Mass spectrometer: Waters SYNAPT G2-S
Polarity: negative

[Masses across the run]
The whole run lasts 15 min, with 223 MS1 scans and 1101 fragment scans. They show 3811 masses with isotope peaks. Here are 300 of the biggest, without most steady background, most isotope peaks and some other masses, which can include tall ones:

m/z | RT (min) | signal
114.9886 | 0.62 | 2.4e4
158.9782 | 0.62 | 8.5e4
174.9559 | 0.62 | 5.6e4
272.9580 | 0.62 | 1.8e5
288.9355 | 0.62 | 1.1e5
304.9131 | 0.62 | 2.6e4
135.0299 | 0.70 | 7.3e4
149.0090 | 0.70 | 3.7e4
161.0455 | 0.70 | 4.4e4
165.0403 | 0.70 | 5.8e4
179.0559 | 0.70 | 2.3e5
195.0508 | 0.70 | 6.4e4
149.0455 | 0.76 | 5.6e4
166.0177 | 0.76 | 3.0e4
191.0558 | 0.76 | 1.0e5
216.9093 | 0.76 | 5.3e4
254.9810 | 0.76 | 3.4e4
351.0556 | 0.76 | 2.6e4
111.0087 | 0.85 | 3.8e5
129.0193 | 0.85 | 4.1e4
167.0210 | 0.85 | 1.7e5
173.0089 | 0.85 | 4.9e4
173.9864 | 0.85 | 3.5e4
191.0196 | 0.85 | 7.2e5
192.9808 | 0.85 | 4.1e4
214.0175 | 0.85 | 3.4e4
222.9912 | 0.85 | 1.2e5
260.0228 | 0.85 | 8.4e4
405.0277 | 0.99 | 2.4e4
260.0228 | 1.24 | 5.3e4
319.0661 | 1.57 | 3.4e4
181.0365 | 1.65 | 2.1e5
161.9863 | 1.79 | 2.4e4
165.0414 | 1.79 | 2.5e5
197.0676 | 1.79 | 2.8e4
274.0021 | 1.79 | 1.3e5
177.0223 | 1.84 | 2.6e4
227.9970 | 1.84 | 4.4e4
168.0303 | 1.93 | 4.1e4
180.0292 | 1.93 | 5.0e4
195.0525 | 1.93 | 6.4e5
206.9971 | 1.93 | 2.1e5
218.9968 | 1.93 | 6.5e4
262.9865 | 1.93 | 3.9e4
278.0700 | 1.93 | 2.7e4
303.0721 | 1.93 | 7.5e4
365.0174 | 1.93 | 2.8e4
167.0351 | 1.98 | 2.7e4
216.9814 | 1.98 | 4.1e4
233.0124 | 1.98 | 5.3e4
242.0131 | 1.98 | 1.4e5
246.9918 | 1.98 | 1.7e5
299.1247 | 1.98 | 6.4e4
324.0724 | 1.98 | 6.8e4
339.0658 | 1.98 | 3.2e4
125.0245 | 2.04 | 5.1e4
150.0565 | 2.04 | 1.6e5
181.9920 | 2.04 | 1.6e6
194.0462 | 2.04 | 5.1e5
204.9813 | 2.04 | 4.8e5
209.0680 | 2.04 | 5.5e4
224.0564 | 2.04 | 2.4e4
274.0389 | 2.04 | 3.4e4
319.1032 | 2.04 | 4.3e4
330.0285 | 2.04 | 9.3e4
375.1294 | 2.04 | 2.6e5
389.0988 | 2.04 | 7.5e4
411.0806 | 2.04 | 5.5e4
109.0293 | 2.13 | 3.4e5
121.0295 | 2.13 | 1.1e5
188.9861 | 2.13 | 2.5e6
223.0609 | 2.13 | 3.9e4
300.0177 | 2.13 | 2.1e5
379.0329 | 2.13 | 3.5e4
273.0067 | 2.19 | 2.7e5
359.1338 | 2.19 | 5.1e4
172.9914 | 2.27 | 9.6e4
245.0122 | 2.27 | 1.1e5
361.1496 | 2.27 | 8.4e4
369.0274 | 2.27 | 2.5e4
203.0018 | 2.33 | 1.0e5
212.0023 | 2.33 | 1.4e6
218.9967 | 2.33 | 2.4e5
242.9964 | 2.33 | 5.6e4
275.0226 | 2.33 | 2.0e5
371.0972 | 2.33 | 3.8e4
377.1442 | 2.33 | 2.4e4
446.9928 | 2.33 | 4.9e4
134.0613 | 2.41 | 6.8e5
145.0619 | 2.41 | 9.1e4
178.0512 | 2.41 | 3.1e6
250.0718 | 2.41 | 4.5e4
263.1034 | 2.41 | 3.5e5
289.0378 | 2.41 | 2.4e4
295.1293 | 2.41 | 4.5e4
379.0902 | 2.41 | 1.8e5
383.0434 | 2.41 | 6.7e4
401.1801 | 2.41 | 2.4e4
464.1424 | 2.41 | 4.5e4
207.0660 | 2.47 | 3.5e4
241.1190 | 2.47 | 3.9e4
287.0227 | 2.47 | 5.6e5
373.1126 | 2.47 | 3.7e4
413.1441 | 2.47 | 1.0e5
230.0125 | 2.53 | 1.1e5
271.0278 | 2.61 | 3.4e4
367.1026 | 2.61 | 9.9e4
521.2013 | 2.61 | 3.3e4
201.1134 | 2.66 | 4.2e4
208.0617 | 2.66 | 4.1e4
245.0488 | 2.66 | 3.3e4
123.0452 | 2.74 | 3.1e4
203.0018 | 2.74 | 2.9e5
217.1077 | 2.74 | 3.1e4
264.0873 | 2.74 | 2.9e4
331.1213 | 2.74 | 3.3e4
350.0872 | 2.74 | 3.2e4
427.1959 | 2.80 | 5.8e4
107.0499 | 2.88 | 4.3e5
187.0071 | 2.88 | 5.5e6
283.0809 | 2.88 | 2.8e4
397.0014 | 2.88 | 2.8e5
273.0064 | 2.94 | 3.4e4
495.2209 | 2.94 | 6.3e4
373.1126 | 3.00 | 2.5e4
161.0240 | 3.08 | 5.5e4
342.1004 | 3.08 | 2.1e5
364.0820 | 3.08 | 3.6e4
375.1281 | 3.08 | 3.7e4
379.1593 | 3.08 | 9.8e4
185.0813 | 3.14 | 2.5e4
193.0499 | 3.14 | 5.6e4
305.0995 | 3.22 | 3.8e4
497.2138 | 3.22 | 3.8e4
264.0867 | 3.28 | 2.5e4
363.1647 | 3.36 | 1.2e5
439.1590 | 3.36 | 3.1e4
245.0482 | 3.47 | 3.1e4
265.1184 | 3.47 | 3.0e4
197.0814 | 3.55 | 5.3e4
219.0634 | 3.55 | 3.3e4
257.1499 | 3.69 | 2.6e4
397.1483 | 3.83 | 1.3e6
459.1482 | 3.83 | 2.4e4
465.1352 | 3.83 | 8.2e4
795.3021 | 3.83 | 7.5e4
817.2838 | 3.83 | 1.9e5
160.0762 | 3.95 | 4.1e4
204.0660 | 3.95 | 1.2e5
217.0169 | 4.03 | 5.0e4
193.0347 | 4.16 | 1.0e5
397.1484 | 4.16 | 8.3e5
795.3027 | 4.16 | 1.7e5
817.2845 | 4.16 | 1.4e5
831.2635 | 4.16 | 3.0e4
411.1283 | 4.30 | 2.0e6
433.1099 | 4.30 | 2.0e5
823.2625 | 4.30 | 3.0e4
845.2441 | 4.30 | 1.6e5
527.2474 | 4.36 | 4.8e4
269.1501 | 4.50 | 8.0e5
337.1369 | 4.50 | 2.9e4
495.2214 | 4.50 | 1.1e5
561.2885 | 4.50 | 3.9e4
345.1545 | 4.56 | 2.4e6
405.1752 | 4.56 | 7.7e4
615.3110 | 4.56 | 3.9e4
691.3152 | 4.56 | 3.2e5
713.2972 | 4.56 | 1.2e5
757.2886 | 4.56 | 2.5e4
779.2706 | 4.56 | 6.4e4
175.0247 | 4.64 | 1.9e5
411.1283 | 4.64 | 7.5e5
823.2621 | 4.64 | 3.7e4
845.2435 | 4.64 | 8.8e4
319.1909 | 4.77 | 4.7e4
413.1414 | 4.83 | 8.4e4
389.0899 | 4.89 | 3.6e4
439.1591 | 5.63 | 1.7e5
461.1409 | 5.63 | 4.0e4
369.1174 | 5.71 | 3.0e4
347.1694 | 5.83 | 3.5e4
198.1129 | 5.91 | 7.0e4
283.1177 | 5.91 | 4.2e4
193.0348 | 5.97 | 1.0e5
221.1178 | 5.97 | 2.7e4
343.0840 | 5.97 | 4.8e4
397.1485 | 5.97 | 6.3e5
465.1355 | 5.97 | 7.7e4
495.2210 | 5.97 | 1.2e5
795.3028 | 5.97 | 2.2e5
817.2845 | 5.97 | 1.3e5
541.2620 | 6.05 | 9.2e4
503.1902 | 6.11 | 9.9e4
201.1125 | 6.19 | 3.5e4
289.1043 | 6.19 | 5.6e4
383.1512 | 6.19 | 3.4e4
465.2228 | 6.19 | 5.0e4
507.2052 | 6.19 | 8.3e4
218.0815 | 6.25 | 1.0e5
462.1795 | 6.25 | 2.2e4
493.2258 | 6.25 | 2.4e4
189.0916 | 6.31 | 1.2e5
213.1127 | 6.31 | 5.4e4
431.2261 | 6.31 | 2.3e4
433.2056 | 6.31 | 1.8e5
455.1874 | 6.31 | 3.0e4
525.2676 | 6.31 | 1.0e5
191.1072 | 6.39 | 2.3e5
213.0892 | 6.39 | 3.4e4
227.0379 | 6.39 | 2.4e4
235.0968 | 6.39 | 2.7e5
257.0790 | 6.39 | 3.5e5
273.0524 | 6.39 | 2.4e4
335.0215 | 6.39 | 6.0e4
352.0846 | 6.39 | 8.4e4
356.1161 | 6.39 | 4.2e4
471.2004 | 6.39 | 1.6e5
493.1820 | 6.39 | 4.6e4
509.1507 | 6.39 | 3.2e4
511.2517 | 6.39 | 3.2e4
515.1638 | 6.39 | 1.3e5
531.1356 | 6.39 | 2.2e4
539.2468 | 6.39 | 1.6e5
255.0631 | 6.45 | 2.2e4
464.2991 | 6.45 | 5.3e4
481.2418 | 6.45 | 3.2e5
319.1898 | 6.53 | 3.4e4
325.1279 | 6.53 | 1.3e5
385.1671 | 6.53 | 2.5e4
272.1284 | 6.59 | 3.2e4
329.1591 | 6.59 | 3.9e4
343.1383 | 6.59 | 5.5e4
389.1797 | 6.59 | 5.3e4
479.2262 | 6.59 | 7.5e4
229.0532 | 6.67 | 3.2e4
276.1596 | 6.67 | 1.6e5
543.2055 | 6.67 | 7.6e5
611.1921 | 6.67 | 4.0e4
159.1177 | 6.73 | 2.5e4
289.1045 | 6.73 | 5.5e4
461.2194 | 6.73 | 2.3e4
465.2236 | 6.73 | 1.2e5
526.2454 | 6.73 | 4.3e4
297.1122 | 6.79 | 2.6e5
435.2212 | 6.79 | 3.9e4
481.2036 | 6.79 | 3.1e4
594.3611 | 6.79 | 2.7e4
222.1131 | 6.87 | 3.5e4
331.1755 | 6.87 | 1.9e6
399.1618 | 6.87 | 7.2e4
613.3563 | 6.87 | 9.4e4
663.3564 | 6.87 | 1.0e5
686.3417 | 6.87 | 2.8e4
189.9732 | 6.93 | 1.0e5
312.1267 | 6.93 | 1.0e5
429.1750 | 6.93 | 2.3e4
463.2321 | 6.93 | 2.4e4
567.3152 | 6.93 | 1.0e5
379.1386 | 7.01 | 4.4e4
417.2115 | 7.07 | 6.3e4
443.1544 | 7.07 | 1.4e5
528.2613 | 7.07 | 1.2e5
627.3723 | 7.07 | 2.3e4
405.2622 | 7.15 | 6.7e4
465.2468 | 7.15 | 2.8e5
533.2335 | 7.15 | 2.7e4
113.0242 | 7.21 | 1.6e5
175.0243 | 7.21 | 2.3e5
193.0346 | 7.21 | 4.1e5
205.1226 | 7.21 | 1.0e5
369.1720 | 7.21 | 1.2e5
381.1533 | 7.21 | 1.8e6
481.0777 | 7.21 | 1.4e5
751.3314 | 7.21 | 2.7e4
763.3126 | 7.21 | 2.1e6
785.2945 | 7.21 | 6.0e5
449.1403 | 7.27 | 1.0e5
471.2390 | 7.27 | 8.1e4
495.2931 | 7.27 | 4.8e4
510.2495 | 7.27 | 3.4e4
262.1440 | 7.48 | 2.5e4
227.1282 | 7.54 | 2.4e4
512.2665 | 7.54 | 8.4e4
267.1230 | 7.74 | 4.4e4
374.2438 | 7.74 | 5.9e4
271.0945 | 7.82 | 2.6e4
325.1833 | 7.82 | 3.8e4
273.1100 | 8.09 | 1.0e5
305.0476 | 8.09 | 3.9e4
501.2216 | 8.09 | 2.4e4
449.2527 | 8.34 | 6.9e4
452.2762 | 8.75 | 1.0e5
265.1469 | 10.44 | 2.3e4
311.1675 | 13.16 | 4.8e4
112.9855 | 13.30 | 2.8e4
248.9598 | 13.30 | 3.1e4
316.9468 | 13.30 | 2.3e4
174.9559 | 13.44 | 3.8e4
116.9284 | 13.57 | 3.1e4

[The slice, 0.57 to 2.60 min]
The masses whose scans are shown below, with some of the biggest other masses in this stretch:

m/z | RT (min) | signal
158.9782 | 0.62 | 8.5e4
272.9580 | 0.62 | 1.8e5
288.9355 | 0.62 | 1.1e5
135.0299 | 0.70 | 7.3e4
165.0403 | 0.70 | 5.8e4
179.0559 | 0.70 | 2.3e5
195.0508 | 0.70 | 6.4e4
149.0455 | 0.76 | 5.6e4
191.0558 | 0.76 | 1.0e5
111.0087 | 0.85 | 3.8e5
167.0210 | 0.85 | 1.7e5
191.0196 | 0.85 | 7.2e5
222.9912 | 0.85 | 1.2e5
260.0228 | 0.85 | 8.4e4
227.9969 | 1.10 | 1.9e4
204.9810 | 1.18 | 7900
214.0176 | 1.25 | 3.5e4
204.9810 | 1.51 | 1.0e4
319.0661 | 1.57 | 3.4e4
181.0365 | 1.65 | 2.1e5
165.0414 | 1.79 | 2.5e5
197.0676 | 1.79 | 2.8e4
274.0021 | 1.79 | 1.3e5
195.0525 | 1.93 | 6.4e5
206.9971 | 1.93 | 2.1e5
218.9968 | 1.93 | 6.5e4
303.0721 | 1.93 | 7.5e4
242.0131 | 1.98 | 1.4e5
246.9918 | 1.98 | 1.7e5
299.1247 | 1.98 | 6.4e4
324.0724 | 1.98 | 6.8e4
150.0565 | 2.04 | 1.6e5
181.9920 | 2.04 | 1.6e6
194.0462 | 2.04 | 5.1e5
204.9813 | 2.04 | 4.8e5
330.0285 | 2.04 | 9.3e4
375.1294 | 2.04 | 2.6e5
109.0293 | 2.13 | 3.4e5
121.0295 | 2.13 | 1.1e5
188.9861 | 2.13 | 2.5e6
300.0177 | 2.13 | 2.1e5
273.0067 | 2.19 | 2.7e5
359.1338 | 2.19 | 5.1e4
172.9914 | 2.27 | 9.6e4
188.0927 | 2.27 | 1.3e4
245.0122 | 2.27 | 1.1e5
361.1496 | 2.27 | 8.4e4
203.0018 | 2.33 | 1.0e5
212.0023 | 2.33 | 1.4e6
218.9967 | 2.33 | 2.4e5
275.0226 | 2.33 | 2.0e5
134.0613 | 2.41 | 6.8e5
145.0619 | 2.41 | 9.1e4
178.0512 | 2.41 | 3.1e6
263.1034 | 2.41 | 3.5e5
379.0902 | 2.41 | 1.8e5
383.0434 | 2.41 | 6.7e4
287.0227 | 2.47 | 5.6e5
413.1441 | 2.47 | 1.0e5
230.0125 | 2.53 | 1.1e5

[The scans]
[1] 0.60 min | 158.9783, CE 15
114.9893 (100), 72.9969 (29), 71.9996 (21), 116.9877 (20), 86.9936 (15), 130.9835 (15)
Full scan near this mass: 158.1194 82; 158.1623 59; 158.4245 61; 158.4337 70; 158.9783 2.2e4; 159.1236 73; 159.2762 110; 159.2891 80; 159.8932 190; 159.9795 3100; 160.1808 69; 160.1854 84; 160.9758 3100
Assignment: Mass differences fit CO to 130.9835, CO2 to 114.9893. Formula: undetermined. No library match.

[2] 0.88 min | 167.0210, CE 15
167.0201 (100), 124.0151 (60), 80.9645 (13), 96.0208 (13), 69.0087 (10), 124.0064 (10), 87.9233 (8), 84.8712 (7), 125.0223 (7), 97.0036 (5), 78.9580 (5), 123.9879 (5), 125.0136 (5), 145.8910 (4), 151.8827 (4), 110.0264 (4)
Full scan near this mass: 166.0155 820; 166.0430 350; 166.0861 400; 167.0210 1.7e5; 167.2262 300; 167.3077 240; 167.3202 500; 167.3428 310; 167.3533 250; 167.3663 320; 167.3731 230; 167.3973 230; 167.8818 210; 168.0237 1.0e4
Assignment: Ion C5H3N4O3-, likely [M-H]- of C5H4N4O3; structure open. (p = 0.94).
Ranked candidates for C5H4N4O3 [M-H]-: Uric acid, O=c1[nH]c(=O)c2[nH]c(O)nc2[nH]1: 24%; 7-oxido-3,7-dihydropurin-7-ium-2,6-dione, O=c1[nH]c2c(c(=O)[nH]1)[NH+]([O-])C=N2: 5%; not listed: 71%
Fragment ions: 167.0201 C5H3N4O3- (precursor); 124.0151 C4H2N3O2- (HNCO lost); 97.0036 C3HN2O2- (C2H2N2O lost); 96.0208 C3H2N3O- (C2HNO2 lost); 69.0087 C2HN2O- (C3H2N2O2 lost)

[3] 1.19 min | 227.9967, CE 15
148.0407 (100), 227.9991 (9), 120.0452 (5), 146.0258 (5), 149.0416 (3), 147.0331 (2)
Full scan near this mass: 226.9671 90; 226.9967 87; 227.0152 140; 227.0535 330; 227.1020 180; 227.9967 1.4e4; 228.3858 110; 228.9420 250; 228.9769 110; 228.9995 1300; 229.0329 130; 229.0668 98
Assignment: Ion C8H6NO5S-, likely [M-H]- of C8H7NO5S; structure open. (p = 0.98).
Ranked candidates for C8H7NO5S [M-H]-: (2-oxo-1,3-dihydroindol-5-yl) hydrogen sulfate, O=C1Cc2cc(OS(=O)(=O)O)ccc2N1: 22%; (5-hydroxy-1H-indol-6-yl) hydrogen sulfate, O=S(=O)(O)Oc1cc2[nH]ccc2cc1O: 7%; O=C1Cc2ccc(OS(=O)(=O)O)cc2N1 (in silico): 4%; not listed: 67%
Fragment ions: 227.9991 C8H6NO5S- (precursor); 148.0407 C8H6NO2- (SO3 lost); 120.0452 C7H6NO-

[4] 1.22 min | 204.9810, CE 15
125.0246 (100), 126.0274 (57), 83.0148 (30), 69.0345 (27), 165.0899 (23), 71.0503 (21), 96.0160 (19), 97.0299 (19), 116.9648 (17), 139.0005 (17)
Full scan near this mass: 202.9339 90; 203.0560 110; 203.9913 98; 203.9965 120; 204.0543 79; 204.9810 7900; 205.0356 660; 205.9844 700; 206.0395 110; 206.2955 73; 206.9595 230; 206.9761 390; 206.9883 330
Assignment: Ion C6H5O6S-, likely [M-H]- of C6H6O6S; structure open. (p = 0.93).
Ranked candidates for C6H6O6S [M-H]-: 3-Hydroxy-2-methyl-4-pyrone sulfate, Cc1occc(=O)c1OS(=O)(=O)O: 49%; not listed: 51%
Fragment ions: 125.0246 C6H5O3- (SO3 lost); 116.9648 C3HO3S- (C3H4O3 lost); 97.0299 C5H5O2-; 83.0148 C4H3O2-; 69.0345 C4H5O-

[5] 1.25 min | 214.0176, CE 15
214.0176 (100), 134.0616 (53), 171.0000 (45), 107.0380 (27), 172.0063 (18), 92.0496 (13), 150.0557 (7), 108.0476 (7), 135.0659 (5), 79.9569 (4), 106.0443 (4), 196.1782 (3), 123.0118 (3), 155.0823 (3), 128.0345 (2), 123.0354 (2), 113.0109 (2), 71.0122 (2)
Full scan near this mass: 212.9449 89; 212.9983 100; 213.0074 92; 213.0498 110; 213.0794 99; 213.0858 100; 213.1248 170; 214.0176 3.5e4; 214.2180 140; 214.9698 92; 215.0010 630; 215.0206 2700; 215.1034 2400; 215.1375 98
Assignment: The ion is C8H8NO4S-. (p = 1.00).
Fragment ions: 214.0176 C8H8NO4S- (precursor); 150.0557 C8H8NO2- (O2S lost); 134.0616 C8H8NO- (SO3 lost); 128.0345 C5H6NO3- (C3H2OS lost); 92.0496 C6H6N-

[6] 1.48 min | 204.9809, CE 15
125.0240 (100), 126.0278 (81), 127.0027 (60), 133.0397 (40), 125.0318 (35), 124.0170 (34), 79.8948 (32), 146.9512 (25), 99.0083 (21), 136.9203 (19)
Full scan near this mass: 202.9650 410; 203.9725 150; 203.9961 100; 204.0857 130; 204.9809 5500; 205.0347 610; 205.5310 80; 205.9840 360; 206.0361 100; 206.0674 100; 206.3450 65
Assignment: Tentative composition C6H5O6S-. Much of the strong signal is not assigned to this ion.

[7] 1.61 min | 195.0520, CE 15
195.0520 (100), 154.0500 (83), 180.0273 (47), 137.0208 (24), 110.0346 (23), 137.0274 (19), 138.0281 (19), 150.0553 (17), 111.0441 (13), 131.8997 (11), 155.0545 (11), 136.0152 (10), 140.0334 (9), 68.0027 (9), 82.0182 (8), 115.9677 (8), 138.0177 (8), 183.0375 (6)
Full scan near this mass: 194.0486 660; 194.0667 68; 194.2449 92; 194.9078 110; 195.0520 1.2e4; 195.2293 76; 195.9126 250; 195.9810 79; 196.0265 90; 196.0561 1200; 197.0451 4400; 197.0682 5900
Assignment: Ion C7H7N4O3-, likely [M-H]- of C7H8N4O3; structure open.

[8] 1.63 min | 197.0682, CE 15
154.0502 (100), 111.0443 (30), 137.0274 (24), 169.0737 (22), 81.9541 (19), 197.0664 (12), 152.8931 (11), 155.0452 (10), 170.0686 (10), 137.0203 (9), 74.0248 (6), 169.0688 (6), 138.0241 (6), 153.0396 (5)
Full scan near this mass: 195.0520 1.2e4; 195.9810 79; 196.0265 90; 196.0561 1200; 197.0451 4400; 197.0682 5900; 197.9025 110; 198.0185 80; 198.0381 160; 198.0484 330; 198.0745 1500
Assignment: Mass differences fit CO to 169.0737. Formula: undetermined. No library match.

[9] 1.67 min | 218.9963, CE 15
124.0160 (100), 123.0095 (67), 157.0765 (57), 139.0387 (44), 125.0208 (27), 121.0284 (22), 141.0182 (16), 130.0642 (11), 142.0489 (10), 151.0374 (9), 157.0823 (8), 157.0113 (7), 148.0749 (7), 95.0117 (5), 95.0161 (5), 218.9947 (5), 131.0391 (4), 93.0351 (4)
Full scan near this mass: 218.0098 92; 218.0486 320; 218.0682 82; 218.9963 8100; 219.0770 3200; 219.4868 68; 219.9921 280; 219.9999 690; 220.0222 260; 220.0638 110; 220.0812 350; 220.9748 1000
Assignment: Ion C7H7O6S-, likely [M-H]- of C7H8O6S; structure open. A better scan would help confirm this. (p = 0.93).
Fragment ions: 218.9947 C7H7O6S- (precursor); 141.0182 C6H5O4- (CH2O2S lost); 121.0284 C7H5O2- (H2O4S lost)

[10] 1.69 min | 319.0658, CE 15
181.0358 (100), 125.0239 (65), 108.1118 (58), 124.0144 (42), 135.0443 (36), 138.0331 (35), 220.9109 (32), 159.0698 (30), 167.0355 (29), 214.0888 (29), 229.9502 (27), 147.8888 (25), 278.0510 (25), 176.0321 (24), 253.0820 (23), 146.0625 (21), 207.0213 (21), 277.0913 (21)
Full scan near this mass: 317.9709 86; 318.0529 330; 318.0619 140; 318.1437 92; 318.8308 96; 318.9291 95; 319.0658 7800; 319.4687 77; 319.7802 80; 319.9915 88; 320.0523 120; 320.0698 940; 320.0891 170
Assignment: Tentative composition C12H15O10-. A better scan would help confirm this. Much of the strong signal is not assigned to this ion.

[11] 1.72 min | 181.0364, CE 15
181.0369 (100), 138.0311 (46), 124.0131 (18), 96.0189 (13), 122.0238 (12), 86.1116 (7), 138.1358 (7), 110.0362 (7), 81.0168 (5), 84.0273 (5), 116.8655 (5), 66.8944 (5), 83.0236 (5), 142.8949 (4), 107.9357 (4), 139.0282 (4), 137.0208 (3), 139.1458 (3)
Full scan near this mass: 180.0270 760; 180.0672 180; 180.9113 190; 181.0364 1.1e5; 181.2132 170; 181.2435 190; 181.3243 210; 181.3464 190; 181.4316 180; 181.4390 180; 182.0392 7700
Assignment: [M-H]- of C6H6N4O3, probably 1-methyluric acid, Cn1c(=O)[nH]c2[nH]c(=O)[nH]c2c1=O.

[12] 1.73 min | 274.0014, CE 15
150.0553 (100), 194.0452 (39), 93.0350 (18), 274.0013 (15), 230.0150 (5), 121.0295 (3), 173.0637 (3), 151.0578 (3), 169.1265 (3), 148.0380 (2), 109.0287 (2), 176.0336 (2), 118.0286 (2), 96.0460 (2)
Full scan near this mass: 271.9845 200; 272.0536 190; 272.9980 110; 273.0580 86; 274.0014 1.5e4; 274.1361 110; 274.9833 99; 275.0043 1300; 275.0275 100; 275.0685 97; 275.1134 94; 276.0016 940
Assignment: The ion is C9H8NO7S-. (p = 1.00).
Fragment ions: 274.0013 C9H8NO7S- (precursor); 230.0150 C8H8NO5S- (CO2 lost); 194.0452 C9H8NO4- (SO3 lost); 150.0553 C8H8NO2-; 93.0350 C6H5O-

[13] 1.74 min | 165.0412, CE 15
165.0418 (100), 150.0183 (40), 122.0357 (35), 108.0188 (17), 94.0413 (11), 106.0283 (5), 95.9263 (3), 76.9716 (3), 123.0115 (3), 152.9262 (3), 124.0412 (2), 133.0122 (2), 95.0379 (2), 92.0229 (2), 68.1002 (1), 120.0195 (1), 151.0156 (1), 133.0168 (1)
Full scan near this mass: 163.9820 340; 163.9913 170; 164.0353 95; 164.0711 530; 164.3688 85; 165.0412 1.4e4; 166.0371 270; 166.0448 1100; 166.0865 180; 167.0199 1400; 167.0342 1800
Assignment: Ion C6H5N4O2-, likely [M-H]- of C6H6N4O2; structure open. (p = 0.95).
Ranked candidates for C6H6N4O2 [M-H]-: 3-Methylxanthine, Cn1c(=O)[nH]c(=O)c2[nH]cnc21: 39%; 7-methylxanthine, Cn1cnc2nc(O)nc(O)c21: 6%; 4-methyl-1H-pyrazolo[4,5-d]pyrimidine-5,7-dione, Cn1c(=O)[nH]c(=O)c2[nH]ncc21: 6%; 3-methyl-7,9-dihydropurine-6,8-dione, Cn1cnc(=O)c2[nH]c(=O)[nH]c21: 5%; not listed: 44%
Fragment ions: 165.0418 C6H5N4O2- (precursor); 122.0357 C5H4N3O- (HNCO lost); 94.0413 C4H4N3- (C2HNO2 lost)

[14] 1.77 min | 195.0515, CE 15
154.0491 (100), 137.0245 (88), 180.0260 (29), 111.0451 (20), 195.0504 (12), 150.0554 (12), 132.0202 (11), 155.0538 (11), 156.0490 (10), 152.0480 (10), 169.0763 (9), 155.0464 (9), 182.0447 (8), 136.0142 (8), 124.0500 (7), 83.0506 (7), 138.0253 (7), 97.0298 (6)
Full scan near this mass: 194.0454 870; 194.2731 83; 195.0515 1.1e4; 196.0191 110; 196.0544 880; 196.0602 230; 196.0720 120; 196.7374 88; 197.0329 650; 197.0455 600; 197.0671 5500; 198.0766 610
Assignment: Ion C7H7N4O3-, likely [M-H]- of C7H8N4O3; structure open. (p = 0.90). Likely class: Imidazopyrimidines.
Ranked candidates for C7H8N4O3 [M-H]-: 1,7-dimethyluric acid, Cn1c(=O)[nH]c2[nH]c(=O)n(C)c2c1=O: 24%; 1,3-dimethyluric acid, Cn1c(=O)c2[nH]c(=O)[nH]c2n(C)c1=O: 13%; 6,8-dihydroxy-3,7-dimethylpurin-2-one, Cn1c(=O)[nH]c(=O)c2c1[nH]c(=O)n2C: 8%; 1,9-dimethyluric acid, Cn1c(=O)[nH]c2c([nH]c(=O)n2C)c1=O: 7%; Cn1c(=O)n(C)c2c(=O)[nH]c(=O)[nH]c21: 5%; not listed: 43%
Fragment ions: 195.0504 C7H7N4O3- (precursor); 155.0464 C6H7N2O3- (CN2 lost); 152.0480 C6H6N3O2- (HNCO lost); 97.0298 C5H5O2- (C2H2N4O lost); 83.0506 C5H7O-

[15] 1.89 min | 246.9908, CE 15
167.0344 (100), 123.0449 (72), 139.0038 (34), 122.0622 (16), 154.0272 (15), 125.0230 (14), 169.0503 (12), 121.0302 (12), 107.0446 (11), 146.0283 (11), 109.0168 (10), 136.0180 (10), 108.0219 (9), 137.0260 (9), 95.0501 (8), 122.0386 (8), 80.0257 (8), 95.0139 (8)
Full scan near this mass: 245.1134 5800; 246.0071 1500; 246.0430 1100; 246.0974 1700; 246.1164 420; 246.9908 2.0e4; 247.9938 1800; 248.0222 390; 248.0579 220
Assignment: Tentative composition C8H7O7S-. (p = 0.59).
Fragment ions: 167.0344 C8H7O4- (SO3 lost); 123.0449 C7H7O2-; 121.0302 C7H5O2-; 95.0501 C6H7O-; 95.0139 C5H3O2-

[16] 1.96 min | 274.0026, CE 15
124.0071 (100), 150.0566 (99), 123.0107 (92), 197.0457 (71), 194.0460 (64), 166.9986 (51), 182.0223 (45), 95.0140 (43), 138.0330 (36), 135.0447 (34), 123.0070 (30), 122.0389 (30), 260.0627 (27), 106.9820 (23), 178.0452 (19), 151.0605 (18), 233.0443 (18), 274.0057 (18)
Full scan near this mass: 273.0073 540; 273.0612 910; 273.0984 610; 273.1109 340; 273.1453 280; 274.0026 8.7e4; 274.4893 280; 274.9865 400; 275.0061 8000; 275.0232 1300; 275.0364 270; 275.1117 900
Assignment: The ion is C9H8NO7S-.

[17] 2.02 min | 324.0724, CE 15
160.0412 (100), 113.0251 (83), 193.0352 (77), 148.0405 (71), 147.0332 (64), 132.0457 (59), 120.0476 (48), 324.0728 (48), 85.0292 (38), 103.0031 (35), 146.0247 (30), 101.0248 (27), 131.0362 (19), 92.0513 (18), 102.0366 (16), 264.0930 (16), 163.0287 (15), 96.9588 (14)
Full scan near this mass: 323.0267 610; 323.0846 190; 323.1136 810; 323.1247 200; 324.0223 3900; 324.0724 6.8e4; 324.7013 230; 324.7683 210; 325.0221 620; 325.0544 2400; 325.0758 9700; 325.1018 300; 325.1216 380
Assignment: Ion C14H14NO8-, likely [M-H]- of C14H15NO8; structure open. (p = 0.95).
Fragment ions: 324.0728 C14H14NO8- (precursor); 193.0352 C6H9O7-; 160.0412 C9H6NO2-; 148.0405 C8H6NO2-; 132.0457 C8H6NO-; 131.0362 C5H7O4-; 113.0251 C5H5O3-; 103.0031 C3H3O4-; 101.0248 C4H5O3-; 92.0513 C6H6N-; 85.0292 C4H5O2-

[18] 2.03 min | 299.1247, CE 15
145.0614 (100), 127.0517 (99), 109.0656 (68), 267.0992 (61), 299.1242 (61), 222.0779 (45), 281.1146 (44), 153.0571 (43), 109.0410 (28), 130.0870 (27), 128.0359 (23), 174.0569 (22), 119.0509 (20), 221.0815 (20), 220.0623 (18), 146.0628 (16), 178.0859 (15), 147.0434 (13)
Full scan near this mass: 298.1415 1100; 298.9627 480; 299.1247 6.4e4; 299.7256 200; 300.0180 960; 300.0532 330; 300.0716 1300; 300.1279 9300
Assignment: Ion C13H19N2O6-, likely [M-H]- of C13H20N2O6; structure open. (p = 0.93).
Fragment ions: 299.1242 C13H19N2O6- (precursor); 281.1146 C13H17N2O5- (H2O lost); 267.0992 C12H15N2O5- (CH4O lost); 222.0779 C11H12NO4- (C2H7NO2 lost); 221.0815 C12H13O4- (CH6N2O2 lost); 220.0623 C11H10NO4-; 174.0569 C10H8NO2-; 153.0571 C8H9O3-; 145.0614 C5H9N2O3-; 130.0870 C6H12NO2-; 128.0359 C5H6NO3-; 127.0517 C5H7N2O2-; 119.0509 C8H7O-; 109.0656 C7H9O-; 109.0410 C5H5N2O-

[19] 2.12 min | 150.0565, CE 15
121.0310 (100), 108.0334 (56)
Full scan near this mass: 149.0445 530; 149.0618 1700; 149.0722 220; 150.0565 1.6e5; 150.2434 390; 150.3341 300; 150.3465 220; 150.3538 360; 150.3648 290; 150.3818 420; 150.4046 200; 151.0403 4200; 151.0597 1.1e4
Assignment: Tentative composition C8H8NO2-. Possibly formed in the source. (p = 0.82).
Fragment ions: 121.0310 C7H5O2- (CH3N lost)

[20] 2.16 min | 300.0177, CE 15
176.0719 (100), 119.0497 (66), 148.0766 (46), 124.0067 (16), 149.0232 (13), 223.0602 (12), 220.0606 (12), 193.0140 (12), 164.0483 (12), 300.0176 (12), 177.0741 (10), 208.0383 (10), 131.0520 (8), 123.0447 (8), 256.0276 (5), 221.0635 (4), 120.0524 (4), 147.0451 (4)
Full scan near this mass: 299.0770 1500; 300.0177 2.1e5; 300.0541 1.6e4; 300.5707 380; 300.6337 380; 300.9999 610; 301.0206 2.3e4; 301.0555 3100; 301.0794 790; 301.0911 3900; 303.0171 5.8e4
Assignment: Ion C11H10NO7S-, likely [M-H]- of C11H11NO7S; structure open. (p = 0.98).
Ranked candidates for C11H11NO7S [M-H]-: 2-[[(E)-3-(3-sulfooxyphenyl)prop-2-enoyl]amino]acetic acid, O=C(O)CNC(=O)C=Cc1cccc(OS(=O)(=O)O)c1: 21%; C=C(C(=O)NCC(=O)O)c1ccc(OS(=O)(=O)O)cc1 (in silico): 3%; not listed: 76%
Fragment ions: 300.0176 C11H10NO7S- (precursor); 256.0276 C10H10NO5S- (CO2 lost); 220.0606 C11H10NO4- (SO3 lost); 193.0140 C9H5O5-; 176.0719 C10H10NO2-; 149.0232 C8H5O3-; 148.0766 C9H10NO-; 123.0447 C7H7O2-; 119.0497 C8H7O-

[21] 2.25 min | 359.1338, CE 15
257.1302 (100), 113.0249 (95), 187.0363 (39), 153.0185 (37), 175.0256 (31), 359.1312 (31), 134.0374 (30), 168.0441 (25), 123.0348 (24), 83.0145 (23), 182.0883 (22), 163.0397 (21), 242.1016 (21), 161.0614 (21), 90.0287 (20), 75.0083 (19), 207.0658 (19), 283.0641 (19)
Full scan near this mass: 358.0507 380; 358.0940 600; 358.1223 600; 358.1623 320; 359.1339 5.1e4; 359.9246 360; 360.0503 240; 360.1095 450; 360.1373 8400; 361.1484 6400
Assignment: Tentative composition C16H23O9-. A better scan would help confirm this.

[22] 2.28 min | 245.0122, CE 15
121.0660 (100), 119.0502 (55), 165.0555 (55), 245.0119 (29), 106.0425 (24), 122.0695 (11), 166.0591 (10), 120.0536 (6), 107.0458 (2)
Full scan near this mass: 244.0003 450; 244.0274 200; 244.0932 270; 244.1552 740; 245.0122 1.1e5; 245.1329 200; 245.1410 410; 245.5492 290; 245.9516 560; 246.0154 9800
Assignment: The ion is C9H9O6S-. (p = 1.00).
Fragment ions: 245.0119 C9H9O6S- (precursor); 165.0555 C9H9O3- (SO3 lost); 121.0660 C8H9O-; 119.0502 C8H7O-

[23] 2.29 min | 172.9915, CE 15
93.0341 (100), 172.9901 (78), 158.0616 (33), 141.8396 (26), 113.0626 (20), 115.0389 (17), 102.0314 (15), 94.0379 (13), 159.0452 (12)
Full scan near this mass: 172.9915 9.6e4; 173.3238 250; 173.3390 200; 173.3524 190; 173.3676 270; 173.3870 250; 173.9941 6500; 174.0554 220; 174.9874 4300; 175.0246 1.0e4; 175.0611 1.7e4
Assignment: Tentatively Phenylsulfate, O=S(=O)(O)Oc1ccccc1 (C6H6O4S, [M-H]-).

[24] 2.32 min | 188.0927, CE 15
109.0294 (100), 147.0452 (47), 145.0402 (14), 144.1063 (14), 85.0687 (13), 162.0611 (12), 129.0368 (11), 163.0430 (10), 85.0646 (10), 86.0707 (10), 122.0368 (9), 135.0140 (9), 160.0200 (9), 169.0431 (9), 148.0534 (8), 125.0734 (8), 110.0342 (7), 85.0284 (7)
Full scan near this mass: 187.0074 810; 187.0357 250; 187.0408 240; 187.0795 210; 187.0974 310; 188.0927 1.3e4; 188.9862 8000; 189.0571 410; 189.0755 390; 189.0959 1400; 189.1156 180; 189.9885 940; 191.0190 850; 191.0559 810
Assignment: Tentative composition C8H14NO4-.

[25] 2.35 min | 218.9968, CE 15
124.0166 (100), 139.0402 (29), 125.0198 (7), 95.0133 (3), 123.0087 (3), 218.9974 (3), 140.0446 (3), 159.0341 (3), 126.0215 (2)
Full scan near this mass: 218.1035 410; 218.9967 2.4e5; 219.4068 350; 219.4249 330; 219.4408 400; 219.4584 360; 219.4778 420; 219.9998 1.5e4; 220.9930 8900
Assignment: Appears at about the same time as scan 23, and together they fit one molecule, C6H6O4S, as [M-H]- there and [M+HCOO]- here. So this ion is probably C7H7O6S-.
Ranked candidates for C7H8O6S [M-H]-: Methylpyrogallol sulfate 1, COc1cccc(O)c1OS(=O)(=O)O: 9%; Methylpyrogallol sulfate 2, COc1cccc(OS(=O)(=O)O)c1O: 7%; 2-methylpyrogallol sulfate, COc1c(O)cccc1OS(=O)(=O)O: 4%; not listed: 80%
Fragment ions: 218.9974 C7H7O6S- (precursor); 139.0402 C7H7O3- (SO3 lost)

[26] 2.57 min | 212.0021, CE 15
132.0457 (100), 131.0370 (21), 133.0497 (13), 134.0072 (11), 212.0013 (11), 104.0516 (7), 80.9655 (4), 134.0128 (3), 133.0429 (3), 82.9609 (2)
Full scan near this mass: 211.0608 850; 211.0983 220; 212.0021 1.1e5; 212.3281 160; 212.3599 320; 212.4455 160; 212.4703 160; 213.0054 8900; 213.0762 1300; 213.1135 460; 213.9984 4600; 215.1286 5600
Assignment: Tentatively Indoxyl sulfate, O=S(=O)(O)Oc1c[nH]c2ccccc12 (C8H7NO4S, [M-H]-). (p = 0.55).
Ranked candidates for C8H7NO4S [M-H]-: Indoxyl sulfate, O=S(=O)(O)Oc1c[nH]c2ccccc12: 55%; not listed: 45%
Fragment ions: 212.0013 C8H6NO4S- (precursor); 134.0072 C7H4NS- (CH2O4 lost); 132.0457 C8H6NO- (SO3 lost); 104.0516 C7H6N-

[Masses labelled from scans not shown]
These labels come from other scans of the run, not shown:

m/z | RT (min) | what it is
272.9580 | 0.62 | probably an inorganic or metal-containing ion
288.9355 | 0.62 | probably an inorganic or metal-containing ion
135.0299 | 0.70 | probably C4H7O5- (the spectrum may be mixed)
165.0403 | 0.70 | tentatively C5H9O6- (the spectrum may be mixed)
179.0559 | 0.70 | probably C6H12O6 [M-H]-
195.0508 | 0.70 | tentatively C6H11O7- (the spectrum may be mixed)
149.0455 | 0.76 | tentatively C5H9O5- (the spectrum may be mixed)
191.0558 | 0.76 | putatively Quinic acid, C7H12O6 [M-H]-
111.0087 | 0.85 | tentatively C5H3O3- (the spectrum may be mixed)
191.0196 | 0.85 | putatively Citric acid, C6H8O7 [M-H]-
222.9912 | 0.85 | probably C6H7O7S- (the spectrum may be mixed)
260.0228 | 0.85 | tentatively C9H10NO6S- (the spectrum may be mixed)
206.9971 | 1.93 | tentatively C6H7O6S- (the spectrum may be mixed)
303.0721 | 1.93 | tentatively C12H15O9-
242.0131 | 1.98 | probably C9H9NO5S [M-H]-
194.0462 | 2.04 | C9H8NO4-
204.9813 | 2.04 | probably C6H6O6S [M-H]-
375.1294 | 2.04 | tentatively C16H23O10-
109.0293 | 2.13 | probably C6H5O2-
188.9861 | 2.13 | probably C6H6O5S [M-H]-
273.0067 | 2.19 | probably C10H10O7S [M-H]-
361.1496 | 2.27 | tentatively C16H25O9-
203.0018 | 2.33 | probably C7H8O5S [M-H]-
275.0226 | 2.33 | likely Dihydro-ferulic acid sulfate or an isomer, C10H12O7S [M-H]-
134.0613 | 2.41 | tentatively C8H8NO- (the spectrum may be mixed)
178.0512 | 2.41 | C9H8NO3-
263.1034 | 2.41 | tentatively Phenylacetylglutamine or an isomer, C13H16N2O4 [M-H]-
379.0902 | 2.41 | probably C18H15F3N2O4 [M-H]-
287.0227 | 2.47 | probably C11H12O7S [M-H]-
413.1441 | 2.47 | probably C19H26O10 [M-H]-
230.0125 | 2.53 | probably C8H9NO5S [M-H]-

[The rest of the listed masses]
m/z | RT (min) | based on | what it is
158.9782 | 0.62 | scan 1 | unassigned
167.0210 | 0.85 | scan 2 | probably C5H4N4O3 [M-H]-
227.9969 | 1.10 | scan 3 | probably C8H7NO5S [M-H]-
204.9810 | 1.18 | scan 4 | probably C6H6O6S [M-H]-
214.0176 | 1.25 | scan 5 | C8H8NO4S-
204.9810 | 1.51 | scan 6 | tentatively C6H5O6S- (the spectrum may be mixed)
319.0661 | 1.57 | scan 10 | tentatively C12H15O10- (the spectrum may be mixed)
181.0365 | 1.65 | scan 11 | likely 1-methyluric acid, C6H6N4O3 [M-H]-
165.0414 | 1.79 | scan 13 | probably C6H6N4O2 [M-H]-
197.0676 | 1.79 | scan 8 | unassigned
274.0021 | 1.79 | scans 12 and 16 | C9H8NO7S-
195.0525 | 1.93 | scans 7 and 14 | probably C7H8N4O3 [M-H]-
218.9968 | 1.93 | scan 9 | probably C7H8O6S [M-H]-
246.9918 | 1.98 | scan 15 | tentatively C8H7O7S-
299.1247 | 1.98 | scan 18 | probably C13H20N2O6 [M-H]-
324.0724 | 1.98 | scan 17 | probably C14H15NO8 [M-H]-
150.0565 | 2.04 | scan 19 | tentatively C8H8NO2-
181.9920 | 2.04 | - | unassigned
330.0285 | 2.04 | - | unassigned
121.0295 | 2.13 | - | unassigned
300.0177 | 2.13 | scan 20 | probably C11H11NO7S [M-H]-
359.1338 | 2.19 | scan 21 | tentatively C16H23O9-
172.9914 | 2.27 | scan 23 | tentatively Phenylsulfate, C6H6O4S [M-H]-
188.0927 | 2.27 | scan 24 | tentatively C8H14NO4-
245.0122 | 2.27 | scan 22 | C9H9O6S-
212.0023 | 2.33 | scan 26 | tentatively Indoxyl sulfate, C8H7NO4S [M-H]-
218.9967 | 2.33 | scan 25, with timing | probably [M+HCOO]- of the molecule that gives 172.9914 (tentatively Phenylsulfate)
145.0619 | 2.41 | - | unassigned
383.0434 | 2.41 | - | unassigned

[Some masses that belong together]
- At 2.27 min, 2 masses probably come from one molecule, tentatively Phenylsulfate (C6H6O4S): 172.9914 [M-H]- and 218.9967 [M+HCOO]-.